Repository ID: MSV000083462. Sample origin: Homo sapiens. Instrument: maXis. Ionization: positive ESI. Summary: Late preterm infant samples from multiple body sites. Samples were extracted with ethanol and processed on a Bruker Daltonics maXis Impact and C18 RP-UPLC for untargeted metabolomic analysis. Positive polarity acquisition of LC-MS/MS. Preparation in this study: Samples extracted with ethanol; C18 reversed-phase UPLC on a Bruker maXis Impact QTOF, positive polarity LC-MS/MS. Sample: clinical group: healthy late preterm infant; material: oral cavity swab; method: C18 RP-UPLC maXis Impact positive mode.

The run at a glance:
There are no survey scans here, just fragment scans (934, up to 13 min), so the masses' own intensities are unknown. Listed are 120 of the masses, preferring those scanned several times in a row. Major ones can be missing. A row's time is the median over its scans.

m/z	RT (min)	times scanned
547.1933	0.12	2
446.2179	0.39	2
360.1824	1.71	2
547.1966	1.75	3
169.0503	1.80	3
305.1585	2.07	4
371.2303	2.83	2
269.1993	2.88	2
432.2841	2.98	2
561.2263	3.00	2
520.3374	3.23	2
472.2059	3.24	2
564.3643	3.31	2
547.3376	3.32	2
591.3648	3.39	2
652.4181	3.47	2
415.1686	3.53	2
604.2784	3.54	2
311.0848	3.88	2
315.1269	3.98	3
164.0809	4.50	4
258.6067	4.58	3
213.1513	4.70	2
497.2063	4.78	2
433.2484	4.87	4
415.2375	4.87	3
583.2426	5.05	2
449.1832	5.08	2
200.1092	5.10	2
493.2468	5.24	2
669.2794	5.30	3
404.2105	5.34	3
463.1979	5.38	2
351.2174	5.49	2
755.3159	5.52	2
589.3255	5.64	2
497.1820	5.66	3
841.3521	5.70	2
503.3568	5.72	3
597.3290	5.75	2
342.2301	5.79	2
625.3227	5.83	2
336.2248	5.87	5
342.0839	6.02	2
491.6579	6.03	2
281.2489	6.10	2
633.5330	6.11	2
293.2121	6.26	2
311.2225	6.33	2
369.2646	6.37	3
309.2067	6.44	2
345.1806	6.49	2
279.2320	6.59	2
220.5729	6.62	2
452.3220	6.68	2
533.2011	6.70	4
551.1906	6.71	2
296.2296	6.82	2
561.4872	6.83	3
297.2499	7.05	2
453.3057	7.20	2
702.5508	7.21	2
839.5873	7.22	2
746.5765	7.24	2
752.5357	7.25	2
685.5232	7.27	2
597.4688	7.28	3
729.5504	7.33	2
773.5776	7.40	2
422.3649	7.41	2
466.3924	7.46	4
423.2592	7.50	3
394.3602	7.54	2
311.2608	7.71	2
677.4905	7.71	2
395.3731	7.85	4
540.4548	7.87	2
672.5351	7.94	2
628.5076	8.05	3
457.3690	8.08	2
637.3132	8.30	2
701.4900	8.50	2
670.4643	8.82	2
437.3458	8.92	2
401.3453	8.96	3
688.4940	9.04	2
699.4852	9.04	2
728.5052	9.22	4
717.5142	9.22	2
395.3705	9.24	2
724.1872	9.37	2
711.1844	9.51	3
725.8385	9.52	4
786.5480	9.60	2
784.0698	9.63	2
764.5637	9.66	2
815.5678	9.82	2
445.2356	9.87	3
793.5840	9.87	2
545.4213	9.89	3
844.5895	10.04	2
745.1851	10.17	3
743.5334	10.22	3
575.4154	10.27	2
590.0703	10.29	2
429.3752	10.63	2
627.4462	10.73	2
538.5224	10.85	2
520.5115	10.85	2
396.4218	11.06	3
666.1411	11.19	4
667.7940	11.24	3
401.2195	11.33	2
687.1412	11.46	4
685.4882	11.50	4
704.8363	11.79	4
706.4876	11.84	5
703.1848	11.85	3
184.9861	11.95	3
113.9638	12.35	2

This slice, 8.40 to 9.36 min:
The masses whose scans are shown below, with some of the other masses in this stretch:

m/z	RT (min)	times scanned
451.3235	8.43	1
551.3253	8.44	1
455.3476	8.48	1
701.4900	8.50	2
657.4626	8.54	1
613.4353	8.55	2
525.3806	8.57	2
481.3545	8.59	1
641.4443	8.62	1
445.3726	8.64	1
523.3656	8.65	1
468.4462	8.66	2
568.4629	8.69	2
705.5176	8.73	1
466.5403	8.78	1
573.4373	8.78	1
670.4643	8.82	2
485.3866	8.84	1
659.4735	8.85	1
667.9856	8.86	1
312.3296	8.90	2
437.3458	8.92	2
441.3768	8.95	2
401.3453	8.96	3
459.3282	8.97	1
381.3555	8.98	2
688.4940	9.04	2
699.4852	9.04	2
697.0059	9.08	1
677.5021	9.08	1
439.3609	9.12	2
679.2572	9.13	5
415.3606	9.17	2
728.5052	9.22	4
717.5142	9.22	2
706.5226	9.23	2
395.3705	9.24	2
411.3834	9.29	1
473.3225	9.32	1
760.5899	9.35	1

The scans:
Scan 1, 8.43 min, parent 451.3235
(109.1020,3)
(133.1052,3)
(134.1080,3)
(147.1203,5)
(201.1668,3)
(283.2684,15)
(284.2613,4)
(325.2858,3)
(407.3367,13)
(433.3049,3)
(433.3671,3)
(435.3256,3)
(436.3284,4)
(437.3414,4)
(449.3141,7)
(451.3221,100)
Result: Ion formula probably C30H43O3+. A better scan would help confirm this.

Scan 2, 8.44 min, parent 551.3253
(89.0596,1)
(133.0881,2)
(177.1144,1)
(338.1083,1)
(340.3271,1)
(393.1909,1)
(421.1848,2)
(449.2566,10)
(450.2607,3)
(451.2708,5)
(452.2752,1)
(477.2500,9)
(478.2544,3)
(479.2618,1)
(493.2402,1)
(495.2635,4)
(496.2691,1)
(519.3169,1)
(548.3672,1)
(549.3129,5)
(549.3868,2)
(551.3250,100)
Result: Ion formula probably C33H44FN2O4+. A better scan would help confirm this. Confidence 0.71.
Possible structures for C33H43FN2O4 [M+H]+ (probability): Cc1nc2c(cc(C3CCC(C)(C)CC3)n2C)c(-c2cc(F)c3c(c2C)CCCO3)c1C(OC(C)(C)C)C(=O)O (27%) | none of these (73%)
Peaks: m/z 551.3250 precursor | m/z 495.2635 C29H36FN2O4+ loss of C4H8 | m/z 479.2618 C30H36FO4+ loss of C3H8N2 | m/z 477.2500 C30H34FO4+ loss of C3H10N2 | m/z 449.2566 C31H33N2O+ | m/z 421.1848 C26H26FO4+ | m/z 393.1909 C25H26FO3+

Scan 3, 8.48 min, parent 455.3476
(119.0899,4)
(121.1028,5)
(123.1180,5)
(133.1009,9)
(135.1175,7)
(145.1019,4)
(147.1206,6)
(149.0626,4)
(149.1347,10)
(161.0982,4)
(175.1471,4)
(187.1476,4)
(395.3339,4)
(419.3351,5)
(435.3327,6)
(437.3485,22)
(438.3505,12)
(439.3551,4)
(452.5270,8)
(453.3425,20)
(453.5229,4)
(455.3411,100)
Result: Fragments with one fitting formula: 149.1347 C11H17+, 123.1180 C9H15+, 121.1028 C9H13+.

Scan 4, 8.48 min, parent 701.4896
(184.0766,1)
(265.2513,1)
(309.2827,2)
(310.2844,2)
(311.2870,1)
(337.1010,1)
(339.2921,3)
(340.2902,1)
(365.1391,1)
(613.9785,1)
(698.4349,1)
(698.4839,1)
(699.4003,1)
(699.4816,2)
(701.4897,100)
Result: Ion formula probably C36H70NaO11+. A better scan would help confirm this.

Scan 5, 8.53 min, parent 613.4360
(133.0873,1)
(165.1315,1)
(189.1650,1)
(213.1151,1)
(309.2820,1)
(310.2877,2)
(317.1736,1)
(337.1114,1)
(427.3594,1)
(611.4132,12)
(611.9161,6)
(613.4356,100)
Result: Ion formula probably C32H62NaO9+. Another ion of the same compound would help confirm this.

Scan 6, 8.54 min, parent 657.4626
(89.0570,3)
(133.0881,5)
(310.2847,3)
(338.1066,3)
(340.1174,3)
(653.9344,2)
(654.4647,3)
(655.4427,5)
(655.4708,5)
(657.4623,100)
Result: Ion formula probably C34H66NaO10+. A better scan would help confirm this.

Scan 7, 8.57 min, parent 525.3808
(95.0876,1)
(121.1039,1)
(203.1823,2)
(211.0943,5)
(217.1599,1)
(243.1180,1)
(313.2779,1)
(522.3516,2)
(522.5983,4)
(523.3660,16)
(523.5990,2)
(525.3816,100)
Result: C28H54NaO7+; most likely C28H54O7 as [M+Na]+. No structure assigned.

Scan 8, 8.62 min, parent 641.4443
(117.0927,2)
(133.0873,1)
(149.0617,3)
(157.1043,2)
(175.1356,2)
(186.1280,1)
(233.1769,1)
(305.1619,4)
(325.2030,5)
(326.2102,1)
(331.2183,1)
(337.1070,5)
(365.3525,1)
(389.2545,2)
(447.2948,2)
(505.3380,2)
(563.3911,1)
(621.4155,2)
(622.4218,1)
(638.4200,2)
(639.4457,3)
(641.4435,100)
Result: Not annotated.

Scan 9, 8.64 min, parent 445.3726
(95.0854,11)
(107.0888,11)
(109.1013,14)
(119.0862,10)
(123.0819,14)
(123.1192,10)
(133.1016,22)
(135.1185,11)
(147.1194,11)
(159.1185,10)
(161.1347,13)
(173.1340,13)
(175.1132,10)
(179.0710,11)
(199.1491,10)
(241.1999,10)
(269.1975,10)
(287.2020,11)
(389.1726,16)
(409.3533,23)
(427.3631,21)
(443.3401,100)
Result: Ion formula probably C29H49O3+. A better scan would help confirm this. Confidence 0.80.
Peaks: m/z 427.3631 C29H47O2+ loss of H2O | m/z 409.3533 C29H45O+ loss of 2 H2O | m/z 287.2020 C19H27O2+ | m/z 199.1491 C15H19+ | m/z 179.0710 C10H11O3+ | m/z 175.1132 C12H15O+ | m/z 173.1340 C13H17+ | m/z 161.1347 C12H17+ | m/z 159.1185 C12H15+ | m/z 147.1194 C11H15+ | m/z 135.1185 C10H15+ | m/z 133.1016 C10H13+ | m/z 123.1192 C9H15+ | m/z 123.0819 C8H11O+ | m/z 119.0862 C9H11+ | m/z 109.1013 C8H13+ | m/z 95.0854 C7H11+

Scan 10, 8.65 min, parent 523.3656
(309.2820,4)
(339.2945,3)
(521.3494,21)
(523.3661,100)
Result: Ion formula probably C28H52NaO7+. A better scan would help confirm this.

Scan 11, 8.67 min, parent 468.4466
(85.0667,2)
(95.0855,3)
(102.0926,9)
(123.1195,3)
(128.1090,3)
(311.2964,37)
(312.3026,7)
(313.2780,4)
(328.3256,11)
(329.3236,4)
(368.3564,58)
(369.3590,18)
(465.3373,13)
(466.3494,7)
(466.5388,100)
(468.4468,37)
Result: Composition C29H58NO3+; not identified further.

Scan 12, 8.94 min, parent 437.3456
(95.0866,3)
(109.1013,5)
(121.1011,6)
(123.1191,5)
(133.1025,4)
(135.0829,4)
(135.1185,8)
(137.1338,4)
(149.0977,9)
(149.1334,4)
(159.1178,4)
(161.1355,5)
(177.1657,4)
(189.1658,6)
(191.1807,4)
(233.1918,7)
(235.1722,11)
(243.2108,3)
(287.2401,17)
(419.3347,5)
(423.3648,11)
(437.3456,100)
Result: C30H45O2+; most likely C30H44O2 as [M+H]+. No structure assigned. A better scan would help confirm this. Confidence 0.70.
Possible structures for C30H44O2 [M+H]+ (probability): CC1CCC2(C)CCC3(C)C(=CC(=O)C4C5(C)C=CC(=O)C(C)(C)C5CCC43C)C2C1C (in silico) (10%) | CC1(C)CCC2(C)CCC3(C)C(=CC(=O)C4C5(C)C=CC(=O)C(C)(C)C5CCC43C)C2C1 (in silico) (9%) | none of these (81%)
Peaks: m/z 437.3456 precursor | m/z 419.3347 C30H43O+ loss of H2O | m/z 287.2401 C20H31O+ | m/z 243.2108 C18H27+ | m/z 235.1722 C15H23O2+ | m/z 233.1918 C16H25O+ | m/z 191.1807 C14H23+ | m/z 189.1658 C14H21+ | m/z 177.1657 C13H21+ | m/z 159.1178 C12H15+ | m/z 149.1334 C11H17+ | m/z 149.0977 C10H13O+ | m/z 137.1338 C10H17+ | m/z 135.1185 C10H15+ | m/z 135.0829 C9H11O+ | m/z 133.1025 C10H13+ | m/z 123.1191 C9H15+ | m/z 121.1011 C9H13+ | m/z 109.1013 C8H13+ | m/z 95.0866 C7H11+

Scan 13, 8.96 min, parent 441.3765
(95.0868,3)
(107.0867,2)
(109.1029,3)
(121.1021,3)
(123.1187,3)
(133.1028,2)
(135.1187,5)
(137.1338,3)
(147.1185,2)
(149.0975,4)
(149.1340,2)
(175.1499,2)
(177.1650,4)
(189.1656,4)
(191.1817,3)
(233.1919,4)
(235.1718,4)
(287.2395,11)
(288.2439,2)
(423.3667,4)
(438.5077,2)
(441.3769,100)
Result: Composition C30H49O2+; not identified further. Confidence 0.97. Likely class: Prenol lipids. A better scan would help confirm this.
Peaks: m/z 441.3769 precursor | m/z 423.3667 C30H47O+ loss of H2O | m/z 287.2395 C20H31O+ | m/z 235.1718 C15H23O2+ | m/z 233.1919 C16H25O+ | m/z 191.1817 C14H23+ | m/z 189.1656 C14H21+ | m/z 177.1650 C13H21+ | m/z 175.1499 C13H19+ | m/z 149.1340 C11H17+ | m/z 149.0975 C10H13O+ | m/z 147.1185 C11H15+ | m/z 137.1338 C10H17+ | m/z 135.1187 C10H15+ | m/z 133.1028 C10H13+ | m/z 123.1187 C9H15+ | m/z 121.1021 C9H13+ | m/z 109.1029 C8H13+ | m/z 107.0867 C8H11+ | m/z 95.0868 C7H11+

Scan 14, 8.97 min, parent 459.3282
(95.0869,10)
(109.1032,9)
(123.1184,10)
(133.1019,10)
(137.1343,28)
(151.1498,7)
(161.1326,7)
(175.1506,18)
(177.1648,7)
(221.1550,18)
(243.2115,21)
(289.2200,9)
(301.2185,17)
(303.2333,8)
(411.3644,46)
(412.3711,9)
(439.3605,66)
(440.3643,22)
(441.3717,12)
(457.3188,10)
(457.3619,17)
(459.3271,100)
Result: Appears at about the same time as scan 12, and together they fit one molecule, C30H44O2, as [M+H]+ there and [M+Na]+ here. That would make the ion C30H44NaO2+.

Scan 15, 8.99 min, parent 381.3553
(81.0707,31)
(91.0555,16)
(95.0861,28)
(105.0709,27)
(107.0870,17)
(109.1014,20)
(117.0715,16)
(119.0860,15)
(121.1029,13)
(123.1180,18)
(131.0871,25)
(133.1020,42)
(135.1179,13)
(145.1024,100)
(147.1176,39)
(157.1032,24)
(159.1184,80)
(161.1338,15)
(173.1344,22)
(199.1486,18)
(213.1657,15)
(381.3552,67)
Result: C28H45+; most likely C28H48O2 as [M+H-2H2O]+. No structure assigned. Confidence 0.72.
Peaks: m/z 381.3552 precursor | m/z 213.1657 C16H21+ | m/z 199.1486 C15H19+ | m/z 173.1344 C13H17+ | m/z 161.1338 C12H17+ | m/z 159.1184 C12H15+ | m/z 157.1032 C12H13+ | m/z 147.1176 C11H15+ | m/z 145.1024 C11H13+ | m/z 135.1179 C10H15+ | m/z 133.1020 C10H13+ | m/z 131.0871 C10H11+ | m/z 123.1180 C9H15+ | m/z 121.1029 C9H13+ | m/z 119.0860 C9H11+ | m/z 117.0715 C9H9+ | m/z 109.1014 C8H13+ | m/z 107.0870 C8H11+ | m/z 105.0709 C8H9+ | m/z 95.0861 C7H11+ | m/z 91.0555 C7H7+ | m/z 81.0707 C6H9+

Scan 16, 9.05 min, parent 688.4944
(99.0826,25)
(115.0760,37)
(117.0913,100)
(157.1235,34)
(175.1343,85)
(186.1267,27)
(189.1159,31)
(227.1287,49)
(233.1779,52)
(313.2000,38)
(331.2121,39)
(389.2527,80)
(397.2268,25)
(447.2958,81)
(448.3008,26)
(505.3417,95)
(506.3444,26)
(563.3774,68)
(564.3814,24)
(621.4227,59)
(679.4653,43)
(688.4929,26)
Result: Fragments with one fitting formula: 99.0826 C6H11O+.

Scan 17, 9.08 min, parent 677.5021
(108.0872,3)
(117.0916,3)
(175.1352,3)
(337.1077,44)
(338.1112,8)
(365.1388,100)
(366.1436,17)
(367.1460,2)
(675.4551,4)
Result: Ion formula probably C37H70N2NaO7+. A better scan would help confirm this.

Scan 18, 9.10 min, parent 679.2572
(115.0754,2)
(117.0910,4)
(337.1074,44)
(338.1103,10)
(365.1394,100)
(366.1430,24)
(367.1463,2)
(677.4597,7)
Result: Candidate ion formulas, none certain: C40H39O10+ 0.14.

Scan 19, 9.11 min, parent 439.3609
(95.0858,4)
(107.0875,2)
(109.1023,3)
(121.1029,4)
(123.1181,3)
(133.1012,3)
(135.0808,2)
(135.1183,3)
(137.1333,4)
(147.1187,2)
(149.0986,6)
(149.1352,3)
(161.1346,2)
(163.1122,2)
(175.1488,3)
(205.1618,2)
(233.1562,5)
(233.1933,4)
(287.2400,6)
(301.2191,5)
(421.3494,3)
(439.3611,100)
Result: C30H47O2+; most likely C30H46O2 as [M+H]+. No structure assigned. Confidence 0.88. Likely class: Prenol lipids. A better scan would help confirm this.
Possible structures for C30H46O2 [M+H]+ (probability): CC1(CO)CCC2(C)CCC3(C)C(=CC(=O)C4C5(C)CC=CC(C)(C)C5CCC43C)C2C1 (6%) | CC1CCC2(C)CCC3(C)C(=CC(=O)C4C5(C)CCC(=O)C(C)(C)C5CCC43C)C2C1C (5%) | Olean-12-ene-3,11-dione, CC1(C)CCC2(C)CCC3(C)C(=CC(=O)C4C5(C)CCC(=O)C(C)(C)C5CCC43C)C2C1 (5%) | none of these (84%)
Peaks: m/z 439.3611 precursor | m/z 421.3494 C30H45O+ loss of H2O | m/z 301.2191 C20H29O2+ | m/z 287.2400 C20H31O+ | m/z 233.1933 C16H25O+ | m/z 233.1562 C15H21O2+ | m/z 205.1618 C14H21O+ | m/z 175.1488 C13H19+ | m/z 163.1122 C11H15O+ | m/z 161.1346 C12H17+ | m/z 149.1352 C11H17+ | m/z 149.0986 C10H13O+ | m/z 147.1187 C11H15+ | m/z 137.1333 C10H17+ | m/z 135.1183 C10H15+ | m/z 135.0808 C9H11O+ | m/z 133.1012 C10H13+ | m/z 123.1181 C9H15+ | m/z 121.1029 C9H13+ | m/z 109.1023 C8H13+ | m/z 107.0875 C8H11+ | m/z 95.0858 C7H11+

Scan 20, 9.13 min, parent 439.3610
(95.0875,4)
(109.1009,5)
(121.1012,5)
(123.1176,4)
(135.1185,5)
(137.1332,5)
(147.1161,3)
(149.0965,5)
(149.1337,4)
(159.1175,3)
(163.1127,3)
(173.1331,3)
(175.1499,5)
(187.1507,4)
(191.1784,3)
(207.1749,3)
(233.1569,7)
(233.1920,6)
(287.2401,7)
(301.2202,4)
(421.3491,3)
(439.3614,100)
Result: C30H47O2+; most likely C30H46O2 as [M+H]+. No structure assigned. Confidence 0.88. Likely class: Prenol lipids. A better scan would help confirm this.
Possible structures for C30H46O2 [M+H]+ (probability): CC1(CO)CCC2(C)CCC3(C)C(=CC(=O)C4C5(C)CC=CC(C)(C)C5CCC43C)C2C1 (6%) | CC1CCC2(C)CCC3(C)C(=CC(=O)C4C5(C)CCC(=O)C(C)(C)C5CCC43C)C2C1C (5%) | Olean-12-ene-3,11-dione, CC1(C)CCC2(C)CCC3(C)C(=CC(=O)C4C5(C)CCC(=O)C(C)(C)C5CCC43C)C2C1 (5%) | none of these (84%)
Peaks: m/z 439.3614 precursor | m/z 421.3491 C30H45O+ loss of H2O | m/z 301.2202 C20H29O2+ | m/z 287.2401 C20H31O+ | m/z 233.1920 C16H25O+ | m/z 233.1569 C15H21O2+ | m/z 207.1749 C14H23O+ | m/z 191.1784 C14H23+ | m/z 187.1507 C14H19+ | m/z 175.1499 C13H19+ | m/z 173.1331 C13H17+ | m/z 163.1127 C11H15O+ | m/z 159.1175 C12H15+ | m/z 149.1337 C11H17+ | m/z 149.0965 C10H13O+ | m/z 147.1161 C11H15+ | m/z 137.1332 C10H17+ | m/z 135.1185 C10H15+ | m/z 123.1176 C9H15+ | m/z 121.1012 C9H13+ | m/z 109.1009 C8H13+ | m/z 95.0875 C7H11+

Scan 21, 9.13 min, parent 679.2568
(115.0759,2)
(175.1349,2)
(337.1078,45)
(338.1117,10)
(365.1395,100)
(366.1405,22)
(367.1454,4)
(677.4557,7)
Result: Candidate ion formulas, none certain: C40H39O10+ 0.22.

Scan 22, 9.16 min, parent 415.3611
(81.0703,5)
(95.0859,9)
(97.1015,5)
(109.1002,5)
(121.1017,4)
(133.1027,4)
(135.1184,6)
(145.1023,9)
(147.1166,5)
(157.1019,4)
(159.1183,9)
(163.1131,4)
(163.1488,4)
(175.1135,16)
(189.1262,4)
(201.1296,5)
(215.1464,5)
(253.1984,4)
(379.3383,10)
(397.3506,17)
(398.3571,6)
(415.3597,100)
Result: C28H47O2+; most likely C28H46O2 as [M+H]+. No structure assigned. A better scan would help confirm this. Confidence 0.77.
Possible structures for C28H46O2 [M+H]+ (probability): CC(C)C(C)CCC(C)C1CCC2C3C(C=O)=C4CC(O)CCC4(C)C3CCC12C (16%) | CCC(CCCC1CCC2C3C(=O)C=C4CC(O)CCC4(C)C3CCC12C)C(C)C (9%) | CC(CCCC(C)(C)C)C1CCC2C3C(=O)C=C4CC(O)CCC4(C)C3CCC12C (7%) | 7-Ketocampesterol, CC(C)C(C)CCC(C)C1CCC2C3C(=O)C=C4CC(O)CCC4(C)C3CCC12C (6%) | C=C1C(O)CC(=CC=C2CCCC3(C)C2CCC3C(C)CCCC(C)(C)C)CC1O (4%) | none of these (58%)
Peaks: m/z 415.3597 precursor | m/z 397.3506 C28H45O+ loss of H2O | m/z 379.3383 C28H43+ loss of 2 H2O | m/z 215.1464 C15H19O+ | m/z 201.1296 C14H17O+ | m/z 189.1262 C13H17O+ | m/z 175.1135 C12H15O+ | m/z 163.1488 C12H19+ | m/z 163.1131 C11H15O+ | m/z 159.1183 C12H15+ | m/z 157.1019 C12H13+ | m/z 147.1166 C11H15+ | m/z 145.1023 C11H13+ | m/z 135.1184 C10H15+ | m/z 133.1027 C10H13+ | m/z 121.1017 C9H13+ | m/z 109.1002 C8H13+ | m/z 97.1015 C7H13+ | m/z 95.0859 C7H11+ | m/z 81.0703 C6H9+

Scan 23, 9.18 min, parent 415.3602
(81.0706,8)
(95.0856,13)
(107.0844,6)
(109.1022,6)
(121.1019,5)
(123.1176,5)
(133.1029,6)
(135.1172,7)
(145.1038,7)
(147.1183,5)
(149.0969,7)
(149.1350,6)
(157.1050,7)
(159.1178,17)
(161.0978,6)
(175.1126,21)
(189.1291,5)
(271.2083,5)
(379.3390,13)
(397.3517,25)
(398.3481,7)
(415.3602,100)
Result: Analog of 7-Oxocholesterol (CC(C)CCCC(C)C1CCC2C3C(=O)C=C4CC(O)CCC4(C)C3CCC12C); mass difference +14.0157, +CH2. Formula C28H46O2, [M+H]+. Most simply one more CH2 (methylated form or homolog), position undetermined. The scaffold is a hypothesis.
Peaks: m/z 415.3602 precursor | m/z 397.3517 C28H45O+ loss of H2O | m/z 379.3390 C28H43+ loss of 2 H2O | m/z 271.2083 C19H27O+ | m/z 189.1291 C13H17O+ | m/z 175.1126 C12H15O+ | m/z 161.0978 C11H13O+ | m/z 159.1178 C12H15+ | m/z 149.1350 C11H17+ | m/z 149.0969 C10H13O+ | m/z 147.1183 C11H15+ | m/z 145.1038 C11H13+ | m/z 135.1172 C10H15+ | m/z 133.1029 C10H13+ | m/z 123.1176 C9H15+ | m/z 121.1019 C9H13+ | m/z 109.1022 C8H13+ | m/z 107.0844 C8H11+ | m/z 95.0856 C7H11+ | m/z 81.0706 C6H9+

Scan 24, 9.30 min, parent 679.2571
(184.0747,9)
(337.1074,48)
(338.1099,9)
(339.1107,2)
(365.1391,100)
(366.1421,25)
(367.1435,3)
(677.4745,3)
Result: Candidate ion formulas, none certain: C40H39O10+ 0.13.

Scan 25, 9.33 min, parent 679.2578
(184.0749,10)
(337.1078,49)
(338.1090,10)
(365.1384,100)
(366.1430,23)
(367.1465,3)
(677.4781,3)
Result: Candidate ion formulas, none certain: C40H39O10+ 0.19.

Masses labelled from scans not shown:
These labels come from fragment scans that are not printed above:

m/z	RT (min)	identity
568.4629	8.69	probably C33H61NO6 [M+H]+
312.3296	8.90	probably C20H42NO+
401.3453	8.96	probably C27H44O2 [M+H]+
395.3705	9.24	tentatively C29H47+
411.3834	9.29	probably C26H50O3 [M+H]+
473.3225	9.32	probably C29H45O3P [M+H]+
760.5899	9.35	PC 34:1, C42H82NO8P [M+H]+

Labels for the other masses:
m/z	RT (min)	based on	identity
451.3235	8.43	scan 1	tentatively C30H43O3+
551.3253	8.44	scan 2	tentatively C33H44FN2O4+
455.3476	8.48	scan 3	unassigned
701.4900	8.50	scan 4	tentatively C36H70NaO11+
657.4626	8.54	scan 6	tentatively C34H66NaO10+
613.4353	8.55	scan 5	tentatively C32H62NaO9+
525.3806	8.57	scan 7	probably C28H54O7 [M+Na]+
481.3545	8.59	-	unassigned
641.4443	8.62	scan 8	unassigned
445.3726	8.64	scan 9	tentatively C29H49O3+
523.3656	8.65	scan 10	tentatively C28H52NaO7+
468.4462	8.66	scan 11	probably C29H58NO3+
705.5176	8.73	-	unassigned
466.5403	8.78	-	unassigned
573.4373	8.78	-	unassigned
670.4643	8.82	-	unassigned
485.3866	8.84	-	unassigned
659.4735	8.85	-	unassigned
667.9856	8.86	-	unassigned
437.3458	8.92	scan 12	probably C30H44O2 [M+H]+
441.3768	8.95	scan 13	probably C30H49O2+
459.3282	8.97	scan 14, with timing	probably [M+Na]+ of the molecule that gives 437.3458 (C30H44O2)
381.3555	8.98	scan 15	probably C28H48O2 [M+H-2H2O]+
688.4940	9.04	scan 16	unassigned
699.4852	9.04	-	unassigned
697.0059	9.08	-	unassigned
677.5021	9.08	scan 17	tentatively C37H70N2NaO7+
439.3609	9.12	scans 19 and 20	probably C30H46O2 [M+H]+
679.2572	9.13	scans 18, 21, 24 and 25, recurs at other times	unassigned (perhaps background, or a peak's tail)
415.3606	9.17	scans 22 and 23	probably C28H46O2 [M+H]+
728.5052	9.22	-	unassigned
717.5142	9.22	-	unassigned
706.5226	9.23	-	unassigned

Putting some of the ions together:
- At 8.92 min, 2 masses probably come from one molecule, C30H44O2: 437.3458 [M+H]+ and 459.3282 [M+Na]+.